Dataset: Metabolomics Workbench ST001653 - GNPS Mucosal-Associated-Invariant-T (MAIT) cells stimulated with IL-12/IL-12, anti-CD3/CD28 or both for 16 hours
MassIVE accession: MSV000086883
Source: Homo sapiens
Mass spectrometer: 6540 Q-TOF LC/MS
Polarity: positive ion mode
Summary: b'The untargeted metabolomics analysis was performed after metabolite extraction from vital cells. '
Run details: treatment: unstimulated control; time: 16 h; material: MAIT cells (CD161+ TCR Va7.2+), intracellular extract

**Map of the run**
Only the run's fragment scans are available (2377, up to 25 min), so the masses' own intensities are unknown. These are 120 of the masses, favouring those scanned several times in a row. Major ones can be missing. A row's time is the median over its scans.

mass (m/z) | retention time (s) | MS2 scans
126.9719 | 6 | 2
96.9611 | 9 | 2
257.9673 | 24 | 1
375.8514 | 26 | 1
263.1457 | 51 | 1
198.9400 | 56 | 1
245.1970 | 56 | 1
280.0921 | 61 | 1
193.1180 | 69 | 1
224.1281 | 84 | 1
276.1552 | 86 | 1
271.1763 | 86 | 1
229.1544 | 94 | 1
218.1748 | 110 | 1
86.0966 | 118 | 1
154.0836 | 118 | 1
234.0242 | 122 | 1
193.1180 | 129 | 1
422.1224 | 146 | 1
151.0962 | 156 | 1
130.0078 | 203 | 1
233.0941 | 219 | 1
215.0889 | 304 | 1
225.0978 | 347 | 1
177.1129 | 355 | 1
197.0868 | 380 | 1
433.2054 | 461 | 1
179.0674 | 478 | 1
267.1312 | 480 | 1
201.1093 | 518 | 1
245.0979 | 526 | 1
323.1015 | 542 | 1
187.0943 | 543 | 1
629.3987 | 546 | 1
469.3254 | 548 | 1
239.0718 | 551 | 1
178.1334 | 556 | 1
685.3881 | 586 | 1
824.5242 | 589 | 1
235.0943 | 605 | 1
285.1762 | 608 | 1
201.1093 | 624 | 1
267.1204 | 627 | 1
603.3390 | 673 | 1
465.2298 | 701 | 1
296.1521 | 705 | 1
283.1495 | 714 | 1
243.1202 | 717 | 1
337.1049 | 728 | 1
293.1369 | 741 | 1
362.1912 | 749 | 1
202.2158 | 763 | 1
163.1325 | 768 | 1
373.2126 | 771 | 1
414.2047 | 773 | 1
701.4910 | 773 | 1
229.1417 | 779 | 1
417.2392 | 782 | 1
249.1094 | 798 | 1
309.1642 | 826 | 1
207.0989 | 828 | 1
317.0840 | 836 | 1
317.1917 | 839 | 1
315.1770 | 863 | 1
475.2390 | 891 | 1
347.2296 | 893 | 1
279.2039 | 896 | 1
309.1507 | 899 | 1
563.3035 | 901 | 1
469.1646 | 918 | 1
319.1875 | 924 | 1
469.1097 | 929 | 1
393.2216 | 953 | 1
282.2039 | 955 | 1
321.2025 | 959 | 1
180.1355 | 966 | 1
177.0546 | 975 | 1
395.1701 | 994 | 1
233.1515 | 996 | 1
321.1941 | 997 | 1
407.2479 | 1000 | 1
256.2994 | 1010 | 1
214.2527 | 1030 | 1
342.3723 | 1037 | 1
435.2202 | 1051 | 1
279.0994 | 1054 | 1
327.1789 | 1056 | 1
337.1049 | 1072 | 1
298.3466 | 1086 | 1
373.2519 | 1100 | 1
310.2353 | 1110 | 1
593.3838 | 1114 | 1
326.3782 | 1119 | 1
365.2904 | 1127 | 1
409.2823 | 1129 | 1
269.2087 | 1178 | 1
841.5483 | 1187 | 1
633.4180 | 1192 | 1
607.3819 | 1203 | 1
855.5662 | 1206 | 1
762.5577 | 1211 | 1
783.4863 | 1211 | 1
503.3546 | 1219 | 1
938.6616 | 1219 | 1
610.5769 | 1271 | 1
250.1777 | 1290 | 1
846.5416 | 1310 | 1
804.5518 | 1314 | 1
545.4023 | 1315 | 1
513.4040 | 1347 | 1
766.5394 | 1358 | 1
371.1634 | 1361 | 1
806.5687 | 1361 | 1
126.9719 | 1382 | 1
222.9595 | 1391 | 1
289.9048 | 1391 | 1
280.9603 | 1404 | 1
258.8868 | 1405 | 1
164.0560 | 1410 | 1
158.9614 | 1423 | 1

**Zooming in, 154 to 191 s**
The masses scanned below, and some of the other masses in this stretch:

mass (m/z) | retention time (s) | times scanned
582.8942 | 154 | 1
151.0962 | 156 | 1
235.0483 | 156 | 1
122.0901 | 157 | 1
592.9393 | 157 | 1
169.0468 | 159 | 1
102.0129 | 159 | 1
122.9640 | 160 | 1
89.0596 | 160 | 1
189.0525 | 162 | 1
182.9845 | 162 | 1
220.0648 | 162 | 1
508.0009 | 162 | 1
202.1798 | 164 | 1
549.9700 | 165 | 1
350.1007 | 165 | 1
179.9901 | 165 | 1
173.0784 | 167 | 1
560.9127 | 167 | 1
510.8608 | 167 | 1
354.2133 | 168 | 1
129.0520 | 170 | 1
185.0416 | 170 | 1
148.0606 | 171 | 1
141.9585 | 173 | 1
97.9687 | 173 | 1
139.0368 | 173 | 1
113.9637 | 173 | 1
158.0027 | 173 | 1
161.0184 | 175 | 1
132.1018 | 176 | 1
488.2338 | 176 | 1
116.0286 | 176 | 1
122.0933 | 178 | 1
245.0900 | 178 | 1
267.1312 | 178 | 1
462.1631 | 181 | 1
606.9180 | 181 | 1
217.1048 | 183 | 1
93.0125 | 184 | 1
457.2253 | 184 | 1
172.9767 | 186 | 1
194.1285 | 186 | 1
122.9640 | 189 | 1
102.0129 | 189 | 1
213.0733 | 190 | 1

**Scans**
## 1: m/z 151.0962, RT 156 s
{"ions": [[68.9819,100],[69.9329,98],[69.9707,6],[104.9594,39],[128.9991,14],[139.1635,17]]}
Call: Ion formula C6H15O4+; adduct and structure open. Some main peaks are unassigned, so the spectrum may be mixed.

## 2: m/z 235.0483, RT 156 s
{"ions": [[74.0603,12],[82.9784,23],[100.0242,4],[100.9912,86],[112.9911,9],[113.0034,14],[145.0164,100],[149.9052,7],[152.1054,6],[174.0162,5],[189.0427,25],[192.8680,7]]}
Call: Likely calcium adduct ion: CaC7H15O6+.

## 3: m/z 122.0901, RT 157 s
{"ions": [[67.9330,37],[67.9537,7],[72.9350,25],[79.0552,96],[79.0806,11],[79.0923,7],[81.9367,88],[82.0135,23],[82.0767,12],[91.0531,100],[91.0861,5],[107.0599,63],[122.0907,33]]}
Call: Small ions: 91.0861 C3H11N2O+. No formula scored well. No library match.

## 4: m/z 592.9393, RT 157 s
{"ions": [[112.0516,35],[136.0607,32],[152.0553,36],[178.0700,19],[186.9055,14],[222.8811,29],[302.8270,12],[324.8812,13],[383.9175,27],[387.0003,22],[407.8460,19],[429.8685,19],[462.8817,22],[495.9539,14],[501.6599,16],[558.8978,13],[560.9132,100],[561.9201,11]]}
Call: Reads as inorganic or metal-containing ion.

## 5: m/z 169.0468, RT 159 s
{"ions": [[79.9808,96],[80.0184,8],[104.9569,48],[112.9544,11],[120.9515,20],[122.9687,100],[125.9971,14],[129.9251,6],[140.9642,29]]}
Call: Tentative composition C6H10NaO4+. A better scan would help confirm this. Some main peaks are unassigned, so the spectrum may be mixed.

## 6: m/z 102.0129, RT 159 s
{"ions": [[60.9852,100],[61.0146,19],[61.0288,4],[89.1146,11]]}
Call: Reads as inorganic or metal-containing ion. A better scan would help confirm this.

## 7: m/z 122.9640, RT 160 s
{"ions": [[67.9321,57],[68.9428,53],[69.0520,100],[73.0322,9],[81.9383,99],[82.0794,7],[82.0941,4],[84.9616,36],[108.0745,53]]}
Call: Reads as inorganic or metal-containing ion. A better scan would help confirm this.

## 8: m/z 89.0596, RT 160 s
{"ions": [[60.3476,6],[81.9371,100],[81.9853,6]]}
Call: Tentative composition C4H9O2+. A better scan would help confirm this. Some main peaks are unassigned, so the spectrum may be mixed.

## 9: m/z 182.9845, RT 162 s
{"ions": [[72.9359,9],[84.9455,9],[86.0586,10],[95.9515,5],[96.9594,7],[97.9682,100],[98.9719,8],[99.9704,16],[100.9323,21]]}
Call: Reads as inorganic or metal-containing ion.

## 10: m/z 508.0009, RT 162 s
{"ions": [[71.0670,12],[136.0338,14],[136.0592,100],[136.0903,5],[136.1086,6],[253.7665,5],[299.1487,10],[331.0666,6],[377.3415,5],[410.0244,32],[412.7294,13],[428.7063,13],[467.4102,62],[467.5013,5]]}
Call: Tentative composition C10H17N5O13P3+.
Peak assignments:
136.1086 = C4H14N3O2+
331.0666 = C7H16N4O9P+
410.0244 = C10H14N5O9P2+ (loss of H3PO4)

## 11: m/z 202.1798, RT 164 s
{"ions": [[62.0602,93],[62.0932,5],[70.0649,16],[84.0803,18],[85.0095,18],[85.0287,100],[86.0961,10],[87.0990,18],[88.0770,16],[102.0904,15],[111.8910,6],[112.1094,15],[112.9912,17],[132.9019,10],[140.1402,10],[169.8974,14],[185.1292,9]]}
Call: Ion formula C11H24NO2+; adduct and structure open.
Peak assignments:
62.0602 = C2H8NO+
70.0649 = C4H8N+
84.0803 = C5H10N+
85.0287 = C4H5O2+
86.0961 = C5H12N+
102.0904 = C5H12NO+

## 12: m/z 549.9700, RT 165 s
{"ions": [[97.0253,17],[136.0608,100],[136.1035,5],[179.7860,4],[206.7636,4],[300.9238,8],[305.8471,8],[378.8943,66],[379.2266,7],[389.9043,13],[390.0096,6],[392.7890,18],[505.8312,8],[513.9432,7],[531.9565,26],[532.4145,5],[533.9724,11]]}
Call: Tentative formulas, best first: C18H12BrF3N3O9+ 0.32. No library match.

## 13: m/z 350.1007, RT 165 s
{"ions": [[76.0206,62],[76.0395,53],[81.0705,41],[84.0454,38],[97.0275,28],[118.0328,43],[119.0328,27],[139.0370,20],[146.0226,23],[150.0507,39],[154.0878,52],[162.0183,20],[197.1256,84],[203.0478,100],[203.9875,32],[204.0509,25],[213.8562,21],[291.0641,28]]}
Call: Small ions: 81.0705 C6H9+, 76.0395 C2H6NO2+. No formula scored well. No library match.

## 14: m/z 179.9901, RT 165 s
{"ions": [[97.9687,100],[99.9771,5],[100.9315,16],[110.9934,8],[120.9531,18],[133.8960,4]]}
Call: Reads as inorganic or metal-containing ion.

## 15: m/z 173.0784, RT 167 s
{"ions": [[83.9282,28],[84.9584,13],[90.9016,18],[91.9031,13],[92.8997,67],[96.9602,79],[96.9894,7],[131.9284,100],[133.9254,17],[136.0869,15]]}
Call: Reads as inorganic or metal-containing ion. A better scan would help confirm this.

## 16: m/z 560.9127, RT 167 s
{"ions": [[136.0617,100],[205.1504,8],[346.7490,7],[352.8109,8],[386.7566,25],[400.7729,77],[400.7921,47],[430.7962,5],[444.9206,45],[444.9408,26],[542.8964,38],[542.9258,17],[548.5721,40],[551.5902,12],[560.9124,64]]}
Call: Reads as inorganic or metal-containing ion.

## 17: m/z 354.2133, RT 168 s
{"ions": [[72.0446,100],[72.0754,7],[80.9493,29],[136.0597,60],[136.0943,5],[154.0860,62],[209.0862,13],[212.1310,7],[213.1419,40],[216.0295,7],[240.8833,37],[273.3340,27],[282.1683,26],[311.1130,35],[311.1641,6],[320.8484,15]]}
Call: Small ions: 72.0446 C3H6NO+. Tentative formulas, best first: C15H32NO8+ 0.11. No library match.

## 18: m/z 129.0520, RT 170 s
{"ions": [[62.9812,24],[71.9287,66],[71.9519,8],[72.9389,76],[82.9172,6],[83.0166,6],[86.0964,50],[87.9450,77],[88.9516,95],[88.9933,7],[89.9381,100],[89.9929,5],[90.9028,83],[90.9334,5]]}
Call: Reads as inorganic or metal-containing ion. A better scan would help confirm this.

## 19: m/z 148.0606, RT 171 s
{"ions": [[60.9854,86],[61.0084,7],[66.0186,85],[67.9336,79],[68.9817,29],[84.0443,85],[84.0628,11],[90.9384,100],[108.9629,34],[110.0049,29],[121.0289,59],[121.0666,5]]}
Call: Tentative composition C5H10NO4+. Some main peaks are unassigned, so the spectrum may be mixed.

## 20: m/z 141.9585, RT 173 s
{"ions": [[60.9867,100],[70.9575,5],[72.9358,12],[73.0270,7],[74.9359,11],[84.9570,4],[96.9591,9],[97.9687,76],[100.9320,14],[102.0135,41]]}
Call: Reads as inorganic or metal-containing ion.

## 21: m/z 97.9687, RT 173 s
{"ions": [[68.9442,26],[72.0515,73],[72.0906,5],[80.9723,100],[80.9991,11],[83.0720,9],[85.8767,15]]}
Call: Reads as inorganic or metal-containing ion.

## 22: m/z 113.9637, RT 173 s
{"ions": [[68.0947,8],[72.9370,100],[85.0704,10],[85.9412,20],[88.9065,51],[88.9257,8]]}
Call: Reads as inorganic or metal-containing ion.

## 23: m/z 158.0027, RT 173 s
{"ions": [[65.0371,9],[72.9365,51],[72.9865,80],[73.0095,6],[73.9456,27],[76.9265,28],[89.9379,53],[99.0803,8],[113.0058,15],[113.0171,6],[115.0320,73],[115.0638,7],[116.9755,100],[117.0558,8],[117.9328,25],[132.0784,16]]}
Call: Reads as inorganic or metal-containing ion.

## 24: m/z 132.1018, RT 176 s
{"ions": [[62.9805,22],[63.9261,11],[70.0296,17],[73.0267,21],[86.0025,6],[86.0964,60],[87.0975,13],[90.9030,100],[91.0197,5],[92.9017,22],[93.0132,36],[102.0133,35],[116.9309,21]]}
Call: Likely formula C6H13NO2 ([M+H]+, ion C6H14NO2+). Some main peaks are unassigned, so the spectrum may be mixed.

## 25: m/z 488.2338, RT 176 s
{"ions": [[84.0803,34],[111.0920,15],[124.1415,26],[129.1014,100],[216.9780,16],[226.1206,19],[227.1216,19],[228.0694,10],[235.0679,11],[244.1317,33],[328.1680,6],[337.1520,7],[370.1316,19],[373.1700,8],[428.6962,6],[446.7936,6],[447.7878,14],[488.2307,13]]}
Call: Tentative composition C20H34N5O9+.
Chance of each structure for C20H33N5O9 [M+H]+:
46% Ac-SDKP, CC(=O)NC(CO)C(=O)NC(CC(=O)O)C(=O)NC(CCCCN)C(=O)N1CCCC1C(=O)O
54% other
Peak assignments:
84.0803 = C5H10N+
111.0920 = C6H11N2+
129.1014 = C6H13N2O+
235.0679 = C6H11N4O6+
373.1700 = C15H25N4O7+
488.2307 = C20H34N5O9+ (precursor)

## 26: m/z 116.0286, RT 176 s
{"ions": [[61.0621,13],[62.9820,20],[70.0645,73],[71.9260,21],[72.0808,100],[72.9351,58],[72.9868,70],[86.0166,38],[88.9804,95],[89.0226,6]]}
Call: No formula scored well. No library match.

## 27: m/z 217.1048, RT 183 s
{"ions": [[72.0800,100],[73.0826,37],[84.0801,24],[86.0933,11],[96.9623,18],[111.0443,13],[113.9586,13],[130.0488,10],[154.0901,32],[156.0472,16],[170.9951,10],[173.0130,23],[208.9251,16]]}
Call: Small ions: 84.0801 C5H10N+, 72.0800 C4H10N+. Commonly read as 84.0801 (lysine or pipecolate immonium), though other structures fit. No formula scored well. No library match.

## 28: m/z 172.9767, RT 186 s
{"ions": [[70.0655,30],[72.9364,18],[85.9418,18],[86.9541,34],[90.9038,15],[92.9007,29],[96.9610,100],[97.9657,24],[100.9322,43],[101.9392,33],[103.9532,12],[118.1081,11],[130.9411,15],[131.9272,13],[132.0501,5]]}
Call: Reads as inorganic or metal-containing ion.

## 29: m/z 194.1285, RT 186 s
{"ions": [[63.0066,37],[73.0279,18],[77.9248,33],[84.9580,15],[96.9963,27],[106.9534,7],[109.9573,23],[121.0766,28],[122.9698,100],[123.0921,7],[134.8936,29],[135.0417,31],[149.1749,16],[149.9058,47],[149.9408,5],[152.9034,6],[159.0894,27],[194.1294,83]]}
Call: Small ions: 123.0921 C7H11N2+. No formula scored well. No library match.

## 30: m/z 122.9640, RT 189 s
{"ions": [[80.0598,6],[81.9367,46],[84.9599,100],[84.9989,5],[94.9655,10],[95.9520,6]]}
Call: Reads as inorganic or metal-containing ion.

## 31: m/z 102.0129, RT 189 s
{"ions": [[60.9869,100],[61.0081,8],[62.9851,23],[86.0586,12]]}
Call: Reads as inorganic or metal-containing ion. A better scan would help confirm this.

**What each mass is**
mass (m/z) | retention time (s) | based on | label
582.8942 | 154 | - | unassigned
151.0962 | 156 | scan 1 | probably C6H15O4+ (the spectrum may be mixed)
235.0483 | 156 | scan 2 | probably a calcium adduct ion
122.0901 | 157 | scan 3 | unassigned
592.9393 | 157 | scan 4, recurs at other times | probably an inorganic or metal-containing ion (perhaps background, or a peak's tail)
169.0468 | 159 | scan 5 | tentatively C6H10NaO4+ (the spectrum may be mixed)
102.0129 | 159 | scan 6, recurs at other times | probably an inorganic or metal-containing ion (perhaps background, or a peak's tail)
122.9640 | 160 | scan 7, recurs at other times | probably an inorganic or metal-containing ion (perhaps background, or a peak's tail)
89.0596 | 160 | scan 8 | tentatively C4H9O2+ (the spectrum may be mixed)
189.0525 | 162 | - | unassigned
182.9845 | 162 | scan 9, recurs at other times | probably an inorganic or metal-containing ion (perhaps background, or a peak's tail)
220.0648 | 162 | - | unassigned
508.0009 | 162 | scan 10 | tentatively C10H17N5O13P3+
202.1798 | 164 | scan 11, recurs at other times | C11H24NO2+ (perhaps background, or a peak's tail)
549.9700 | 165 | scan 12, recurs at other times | unassigned (perhaps background, or a peak's tail)
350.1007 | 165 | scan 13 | unassigned
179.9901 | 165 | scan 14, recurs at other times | probably an inorganic or metal-containing ion (perhaps background, or a peak's tail)
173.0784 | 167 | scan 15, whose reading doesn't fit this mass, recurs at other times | unassigned (perhaps background, or a peak's tail)
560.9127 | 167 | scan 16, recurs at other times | probably an inorganic or metal-containing ion (perhaps background, or a peak's tail)
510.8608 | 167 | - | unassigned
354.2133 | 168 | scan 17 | unassigned
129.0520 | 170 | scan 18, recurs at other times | probably an inorganic or metal-containing ion (perhaps background, or a peak's tail)
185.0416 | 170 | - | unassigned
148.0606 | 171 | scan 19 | tentatively C5H10NO4+ (the spectrum may be mixed)
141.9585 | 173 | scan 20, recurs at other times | probably an inorganic or metal-containing ion (perhaps background, or a peak's tail)
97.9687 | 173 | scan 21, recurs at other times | probably an inorganic or metal-containing ion (perhaps background, or a peak's tail)
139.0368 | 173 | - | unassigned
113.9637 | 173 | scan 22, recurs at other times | probably an inorganic or metal-containing ion (perhaps background, or a peak's tail)
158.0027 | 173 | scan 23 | probably an inorganic or metal-containing ion
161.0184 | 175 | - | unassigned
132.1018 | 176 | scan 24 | probably C6H13NO2 [M+H]+ (the spectrum may be mixed)
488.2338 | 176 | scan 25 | tentatively C20H34N5O9+
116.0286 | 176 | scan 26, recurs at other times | unassigned (perhaps background, or a peak's tail)
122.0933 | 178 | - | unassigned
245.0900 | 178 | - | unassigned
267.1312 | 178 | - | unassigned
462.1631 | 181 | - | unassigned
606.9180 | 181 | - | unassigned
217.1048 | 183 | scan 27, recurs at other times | unassigned (perhaps background, or a peak's tail)
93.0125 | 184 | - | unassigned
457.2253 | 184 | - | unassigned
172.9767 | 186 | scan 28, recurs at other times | probably an inorganic or metal-containing ion (perhaps background, or a peak's tail)
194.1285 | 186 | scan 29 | unassigned
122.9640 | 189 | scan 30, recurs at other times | probably an inorganic or metal-containing ion (perhaps background, or a peak's tail)
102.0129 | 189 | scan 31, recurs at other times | probably an inorganic or metal-containing ion (perhaps background, or a peak's tail)
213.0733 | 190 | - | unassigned